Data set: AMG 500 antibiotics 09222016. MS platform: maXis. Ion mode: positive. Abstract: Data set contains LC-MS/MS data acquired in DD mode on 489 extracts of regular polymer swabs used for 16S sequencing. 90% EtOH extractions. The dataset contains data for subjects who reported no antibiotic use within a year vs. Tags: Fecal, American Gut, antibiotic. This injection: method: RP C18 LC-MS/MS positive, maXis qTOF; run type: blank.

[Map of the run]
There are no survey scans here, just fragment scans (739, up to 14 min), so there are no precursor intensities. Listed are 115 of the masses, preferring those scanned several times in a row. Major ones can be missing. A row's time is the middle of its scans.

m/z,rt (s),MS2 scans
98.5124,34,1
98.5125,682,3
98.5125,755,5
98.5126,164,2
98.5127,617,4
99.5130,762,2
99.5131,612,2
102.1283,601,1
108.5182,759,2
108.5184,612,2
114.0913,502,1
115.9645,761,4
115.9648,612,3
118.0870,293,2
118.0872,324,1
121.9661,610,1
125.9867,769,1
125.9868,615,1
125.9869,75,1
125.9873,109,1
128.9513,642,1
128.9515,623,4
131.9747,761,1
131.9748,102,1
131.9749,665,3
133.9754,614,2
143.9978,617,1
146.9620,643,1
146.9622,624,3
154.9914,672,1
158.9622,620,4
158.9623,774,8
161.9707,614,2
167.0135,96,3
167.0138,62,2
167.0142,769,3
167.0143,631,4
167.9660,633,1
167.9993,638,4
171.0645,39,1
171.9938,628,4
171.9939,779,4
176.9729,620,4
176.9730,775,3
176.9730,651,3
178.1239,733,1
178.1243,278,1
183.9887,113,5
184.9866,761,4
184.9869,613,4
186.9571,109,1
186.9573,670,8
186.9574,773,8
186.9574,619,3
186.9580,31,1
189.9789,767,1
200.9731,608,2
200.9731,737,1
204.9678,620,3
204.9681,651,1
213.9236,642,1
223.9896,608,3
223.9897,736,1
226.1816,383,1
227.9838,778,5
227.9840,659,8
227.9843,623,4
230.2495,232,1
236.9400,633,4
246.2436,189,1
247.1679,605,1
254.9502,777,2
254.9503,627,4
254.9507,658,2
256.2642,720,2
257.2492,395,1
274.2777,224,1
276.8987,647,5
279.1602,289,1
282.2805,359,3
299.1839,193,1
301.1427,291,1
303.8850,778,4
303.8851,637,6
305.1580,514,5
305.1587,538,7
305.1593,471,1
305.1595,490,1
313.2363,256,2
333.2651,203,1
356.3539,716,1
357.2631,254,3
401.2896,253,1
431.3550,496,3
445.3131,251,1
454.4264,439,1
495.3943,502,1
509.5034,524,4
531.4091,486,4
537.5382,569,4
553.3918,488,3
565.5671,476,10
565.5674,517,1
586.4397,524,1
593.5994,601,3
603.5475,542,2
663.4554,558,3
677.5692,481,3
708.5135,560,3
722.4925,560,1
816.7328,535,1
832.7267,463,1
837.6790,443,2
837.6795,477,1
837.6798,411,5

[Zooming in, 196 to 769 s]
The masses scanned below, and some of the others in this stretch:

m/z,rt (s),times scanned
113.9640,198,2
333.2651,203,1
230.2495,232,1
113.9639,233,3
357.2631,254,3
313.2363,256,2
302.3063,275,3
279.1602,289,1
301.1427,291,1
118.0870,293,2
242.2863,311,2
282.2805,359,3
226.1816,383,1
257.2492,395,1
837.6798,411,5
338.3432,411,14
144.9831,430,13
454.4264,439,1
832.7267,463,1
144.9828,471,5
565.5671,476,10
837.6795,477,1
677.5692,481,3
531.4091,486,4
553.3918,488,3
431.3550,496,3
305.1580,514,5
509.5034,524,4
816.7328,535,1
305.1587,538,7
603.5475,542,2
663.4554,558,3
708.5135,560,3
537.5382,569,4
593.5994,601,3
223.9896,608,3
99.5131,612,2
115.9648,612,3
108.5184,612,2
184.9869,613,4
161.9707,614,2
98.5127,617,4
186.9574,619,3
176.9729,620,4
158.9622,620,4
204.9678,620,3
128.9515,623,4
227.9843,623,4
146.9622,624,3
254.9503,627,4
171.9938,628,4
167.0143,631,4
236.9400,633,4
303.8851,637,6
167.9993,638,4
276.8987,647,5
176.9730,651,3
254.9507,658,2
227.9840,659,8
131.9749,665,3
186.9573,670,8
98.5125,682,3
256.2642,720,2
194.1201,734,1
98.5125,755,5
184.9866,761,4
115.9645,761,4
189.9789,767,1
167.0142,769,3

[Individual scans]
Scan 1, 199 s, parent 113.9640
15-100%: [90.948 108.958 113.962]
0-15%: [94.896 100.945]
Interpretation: Probably not a sample metabolite as such: iron adduct ion, FeC2H4NO+. This scan alone may not settle the call. (p = 0.94)

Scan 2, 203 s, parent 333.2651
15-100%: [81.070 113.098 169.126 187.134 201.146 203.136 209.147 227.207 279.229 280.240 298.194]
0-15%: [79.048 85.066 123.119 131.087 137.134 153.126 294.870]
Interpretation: Ion formula probably C18H37O5+. This scan alone may not settle the call.

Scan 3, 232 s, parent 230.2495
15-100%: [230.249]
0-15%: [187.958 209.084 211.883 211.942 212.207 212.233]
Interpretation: Ion formula probably C14H32NO+. This scan alone may not settle the call.

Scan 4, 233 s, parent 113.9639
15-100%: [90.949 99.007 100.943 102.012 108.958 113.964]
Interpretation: Reads as inorganic or metal-containing ion. This scan alone may not settle the call. (p = 0.73)

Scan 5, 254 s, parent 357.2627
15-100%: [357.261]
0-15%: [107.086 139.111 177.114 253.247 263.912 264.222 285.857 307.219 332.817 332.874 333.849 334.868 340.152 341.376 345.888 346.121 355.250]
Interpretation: Ion formula probably C18H38NaO5+. Another ion of the same compound would help confirm this.

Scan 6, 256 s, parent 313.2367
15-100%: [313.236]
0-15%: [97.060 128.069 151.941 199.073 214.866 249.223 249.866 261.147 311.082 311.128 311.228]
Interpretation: Ion formula probably C18H33O4+. This scan alone may not settle the call.

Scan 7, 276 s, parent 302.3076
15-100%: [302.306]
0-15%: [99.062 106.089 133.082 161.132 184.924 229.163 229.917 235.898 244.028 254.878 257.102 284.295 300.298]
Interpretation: Ion formula probably C18H40NO2+. This scan alone may not settle the call.

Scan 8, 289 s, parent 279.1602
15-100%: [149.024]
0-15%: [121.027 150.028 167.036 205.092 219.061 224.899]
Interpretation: Ion C16H23O4+, likely [M+H]+ of C16H22O4; structure open. (p = 0.76). Class: Benzene and substituted derivatives. This scan alone may not settle the call.
Peak assignments:
- 121.027: C7H5O2+
- 149.024: C8H5O3+

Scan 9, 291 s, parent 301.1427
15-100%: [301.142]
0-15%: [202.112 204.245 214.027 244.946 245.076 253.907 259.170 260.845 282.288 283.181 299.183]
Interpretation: Comes out with scan 8, and the two masses fit one molecule, C16H22O4, as [M+H]+ there and [M+Na]+ here. So this ion is probably C16H22NaO4+.

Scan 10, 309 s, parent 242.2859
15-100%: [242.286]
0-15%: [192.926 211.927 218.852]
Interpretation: Ion formula probably C16H36N+. This scan alone may not settle the call.

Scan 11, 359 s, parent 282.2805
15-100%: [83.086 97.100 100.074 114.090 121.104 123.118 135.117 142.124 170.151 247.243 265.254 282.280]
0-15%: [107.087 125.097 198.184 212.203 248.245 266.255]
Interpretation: Ion formula C18H36NO+; adduct and structure open. This scan alone may not settle the call.

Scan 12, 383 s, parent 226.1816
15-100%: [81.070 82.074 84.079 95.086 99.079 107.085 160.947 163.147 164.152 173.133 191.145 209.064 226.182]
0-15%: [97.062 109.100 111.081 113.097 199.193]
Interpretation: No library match. No confident formula. Mass differences fit H2O + NH3 to 191.145.

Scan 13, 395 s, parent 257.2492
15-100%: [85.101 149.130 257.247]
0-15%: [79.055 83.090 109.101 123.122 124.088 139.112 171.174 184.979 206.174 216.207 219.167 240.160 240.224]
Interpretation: Ion formula probably C16H33O2+. This scan alone may not settle the call.

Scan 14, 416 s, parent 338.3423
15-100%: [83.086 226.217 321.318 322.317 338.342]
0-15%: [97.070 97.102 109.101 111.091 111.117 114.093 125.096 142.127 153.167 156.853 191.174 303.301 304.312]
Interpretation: Ion formula C22H44NO+; adduct and structure open.

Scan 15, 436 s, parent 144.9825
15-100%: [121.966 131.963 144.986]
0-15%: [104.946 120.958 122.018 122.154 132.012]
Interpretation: Ion formula probably C5H2N2NaS+. This scan alone may not settle the call. Some main peaks are unassigned, so the spectrum may be mixed.

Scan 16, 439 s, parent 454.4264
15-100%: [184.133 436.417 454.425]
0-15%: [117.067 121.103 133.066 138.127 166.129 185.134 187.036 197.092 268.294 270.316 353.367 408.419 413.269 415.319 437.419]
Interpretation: Ion formula C28H56NO3+; adduct and structure open. This scan alone may not settle the call. (p = 0.93).
Peak assignments:
- 133.066: C9H9O+
- 138.127: C9H16N+
- 184.133: C10H18NO2+
- 270.316: C18H40N+
- 408.419: C27H54NO+ (CH2O2 lost)
- 436.417: C28H54NO2+ (H2O lost)
- 454.425: precursor

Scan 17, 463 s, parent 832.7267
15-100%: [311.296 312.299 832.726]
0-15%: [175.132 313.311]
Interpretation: Tentatively CCCCCCCCCCCCCCCCCC(=O)OCCOCCOCCOCCOCCOCCOC(=O)CCCCCCCCCCCCCCCCC or a related isomer (C48H94O9, [M+NH4]+). (p = 0.50).
Peak assignments:
- 311.296: C20H39O2+
- 832.726: precursor

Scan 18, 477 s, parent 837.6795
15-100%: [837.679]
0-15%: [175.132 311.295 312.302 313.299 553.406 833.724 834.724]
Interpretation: Ion formula probably C48H94NaO9+. (p = 0.62).
Ranked candidates for C48H94O9 [M+Na]+:
- CCCCCCCCCCCCCCCCCC(=O)OCCOCCOCCOCCOCCOCCOC(=O)CCCCCCCCCCCCCCCCC, p=31%
- none of these, p=69%
Peak assignments:
- 175.132: C9H19O3+
- 311.295: C20H39O2+
- 553.406: C30H58NaO7+
- 837.679: precursor

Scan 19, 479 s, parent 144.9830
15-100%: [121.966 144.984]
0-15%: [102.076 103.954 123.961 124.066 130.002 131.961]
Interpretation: Reads as inorganic or metal-containing ion. (p = 0.80)

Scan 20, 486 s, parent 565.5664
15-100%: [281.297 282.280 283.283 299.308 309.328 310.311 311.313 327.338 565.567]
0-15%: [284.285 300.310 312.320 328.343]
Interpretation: [M+H]+ of C36H72N2O2; probably N-[2-(hexadecanoylamino)ethyl]octadecanamide, CCCCCCCCCCCCCCCCCC(=O)NCCNC(=O)CCCCCCCCCCCCCCC or a near isomer. (p = 0.73). Class: Fatty Acyls.
Peak assignments:
- 282.280: C18H36NO+
- 309.328: C20H41N2+
- 310.311: C20H40NO+
- 327.338: C20H43N2O+
- 565.567: precursor

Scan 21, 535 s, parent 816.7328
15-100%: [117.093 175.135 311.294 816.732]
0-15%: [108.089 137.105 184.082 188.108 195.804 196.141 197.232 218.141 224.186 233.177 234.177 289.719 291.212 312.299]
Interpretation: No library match. No confident formula.

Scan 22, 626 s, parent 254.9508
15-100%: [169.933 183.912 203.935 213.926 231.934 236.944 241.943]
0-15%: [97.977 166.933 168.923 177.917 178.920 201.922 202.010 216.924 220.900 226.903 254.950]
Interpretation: Ion formula probably C7H6Cl3N2O2+. This scan alone may not settle the call. Some main peaks are unassigned, so the spectrum may be mixed.

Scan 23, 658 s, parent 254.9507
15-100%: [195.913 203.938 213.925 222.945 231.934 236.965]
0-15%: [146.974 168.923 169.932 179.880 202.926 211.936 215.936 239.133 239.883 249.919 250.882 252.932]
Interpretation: Ion formula probably C7H6Cl3N2O2+. This scan alone may not settle the call. Some main peaks are unassigned, so the spectrum may be mixed.

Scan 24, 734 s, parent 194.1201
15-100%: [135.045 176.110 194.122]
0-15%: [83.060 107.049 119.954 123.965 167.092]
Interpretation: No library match. No confident formula. Mass differences fit H2O to 176.110.

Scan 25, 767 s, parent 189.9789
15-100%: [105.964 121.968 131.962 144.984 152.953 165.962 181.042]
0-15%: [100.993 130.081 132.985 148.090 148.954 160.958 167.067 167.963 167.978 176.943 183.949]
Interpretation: Reads as inorganic or metal-containing ion. This scan alone may not settle the call. (p = 0.68)

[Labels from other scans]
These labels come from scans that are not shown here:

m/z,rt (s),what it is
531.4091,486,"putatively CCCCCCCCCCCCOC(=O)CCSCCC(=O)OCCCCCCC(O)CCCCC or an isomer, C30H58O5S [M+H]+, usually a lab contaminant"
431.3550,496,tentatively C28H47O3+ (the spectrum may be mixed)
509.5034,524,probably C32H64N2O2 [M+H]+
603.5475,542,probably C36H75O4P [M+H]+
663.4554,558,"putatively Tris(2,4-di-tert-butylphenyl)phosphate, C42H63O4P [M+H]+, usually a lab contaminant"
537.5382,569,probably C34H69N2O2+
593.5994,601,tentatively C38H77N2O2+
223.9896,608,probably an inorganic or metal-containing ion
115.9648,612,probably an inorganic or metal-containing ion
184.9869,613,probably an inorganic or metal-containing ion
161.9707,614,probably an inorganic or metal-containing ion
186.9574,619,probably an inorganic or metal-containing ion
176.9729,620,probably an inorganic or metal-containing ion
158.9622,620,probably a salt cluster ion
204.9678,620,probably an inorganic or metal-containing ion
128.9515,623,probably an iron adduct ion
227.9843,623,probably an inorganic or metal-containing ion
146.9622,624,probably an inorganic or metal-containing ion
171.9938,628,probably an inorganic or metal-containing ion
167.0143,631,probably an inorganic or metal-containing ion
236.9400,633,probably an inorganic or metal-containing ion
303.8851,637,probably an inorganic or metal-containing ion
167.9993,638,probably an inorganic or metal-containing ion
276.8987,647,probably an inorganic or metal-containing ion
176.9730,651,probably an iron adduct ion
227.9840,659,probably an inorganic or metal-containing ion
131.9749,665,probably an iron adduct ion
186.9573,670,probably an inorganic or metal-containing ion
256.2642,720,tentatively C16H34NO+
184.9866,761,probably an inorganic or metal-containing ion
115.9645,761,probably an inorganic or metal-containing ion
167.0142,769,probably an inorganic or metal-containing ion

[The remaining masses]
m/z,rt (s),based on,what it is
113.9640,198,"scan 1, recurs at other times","probably an iron adduct ion (perhaps background, or a peak's tail)"
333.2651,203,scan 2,tentatively C18H37O5+
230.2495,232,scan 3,tentatively C14H32NO+
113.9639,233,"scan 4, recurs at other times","probably an inorganic or metal-containing ion (perhaps background, or a peak's tail)"
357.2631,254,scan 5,tentatively C18H38NaO5+
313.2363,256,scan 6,tentatively C18H33O4+
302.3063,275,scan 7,tentatively C18H40NO2+
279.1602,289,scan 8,probably C16H22O4 [M+H]+
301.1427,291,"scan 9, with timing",probably [M+Na]+ of the molecule that gives 279.1602 (C16H22O4)
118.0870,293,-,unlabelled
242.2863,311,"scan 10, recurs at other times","tentatively C16H36N+ (perhaps background, or a peak's tail)"
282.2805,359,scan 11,probably C18H36NO+
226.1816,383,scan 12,unlabelled
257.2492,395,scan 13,tentatively C16H33O2+
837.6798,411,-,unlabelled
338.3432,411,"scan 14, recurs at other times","probably C22H44NO+ (perhaps background, or a peak's tail)"
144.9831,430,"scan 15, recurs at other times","tentatively C5H2N2NaS+ (the spectrum may be mixed) (perhaps background, or a peak's tail)"
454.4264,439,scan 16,probably C28H56NO3+
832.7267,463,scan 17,"tentatively CCCCCCCCCCCCCCCCCC(=O)OCCOCCOCCOCCOCCOCCOC(=O)CCCCCCCCCCCCCCCCC or an isomer, C48H94O9 [M+NH4]+, usually a lab contaminant"
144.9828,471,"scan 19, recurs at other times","probably an inorganic or metal-containing ion (perhaps background, or a peak's tail)"
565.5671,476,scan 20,"likely N-[2-(hexadecanoylamino)ethyl]octadecanamide or an isomer, C36H72N2O2 [M+H]+, usually a lab contaminant"
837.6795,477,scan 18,tentatively C48H94NaO9+
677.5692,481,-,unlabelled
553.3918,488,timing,"probably [M+Na]+ of the molecule that gives 531.4091 (putatively CCCCCCCCCCCCOC(=O)CCSCCC(=O)OCCCCCCC(O)CCCCC or an isomer), usually a lab contaminant"
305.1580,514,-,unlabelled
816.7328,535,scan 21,unlabelled
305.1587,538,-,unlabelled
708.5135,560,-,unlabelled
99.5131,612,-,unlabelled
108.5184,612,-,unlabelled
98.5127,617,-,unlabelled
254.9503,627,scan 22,tentatively C7H6Cl3N2O2+ (the spectrum may be mixed)
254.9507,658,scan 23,tentatively C7H6Cl3N2O2+ (the spectrum may be mixed)
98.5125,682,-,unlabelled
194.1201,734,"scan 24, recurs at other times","unlabelled (perhaps background, or a peak's tail)"
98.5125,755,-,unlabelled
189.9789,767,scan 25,probably an inorganic or metal-containing ion

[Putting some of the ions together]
- At 289 s, 2 masses probably come from one molecule, C16H22O4: 279.1602 [M+H]+ and 301.1427 [M+Na]+.
- At 486 s, 2 masses probably come from one molecule, putatively CCCCCCCCCCCCOC(=O)CCSCCC(=O)OCCCCCCC(O)CCCCC or an isomer (C30H58O5S), usually a lab contaminant: 531.4091 [M+H]+ and 553.3918 [M+Na]+.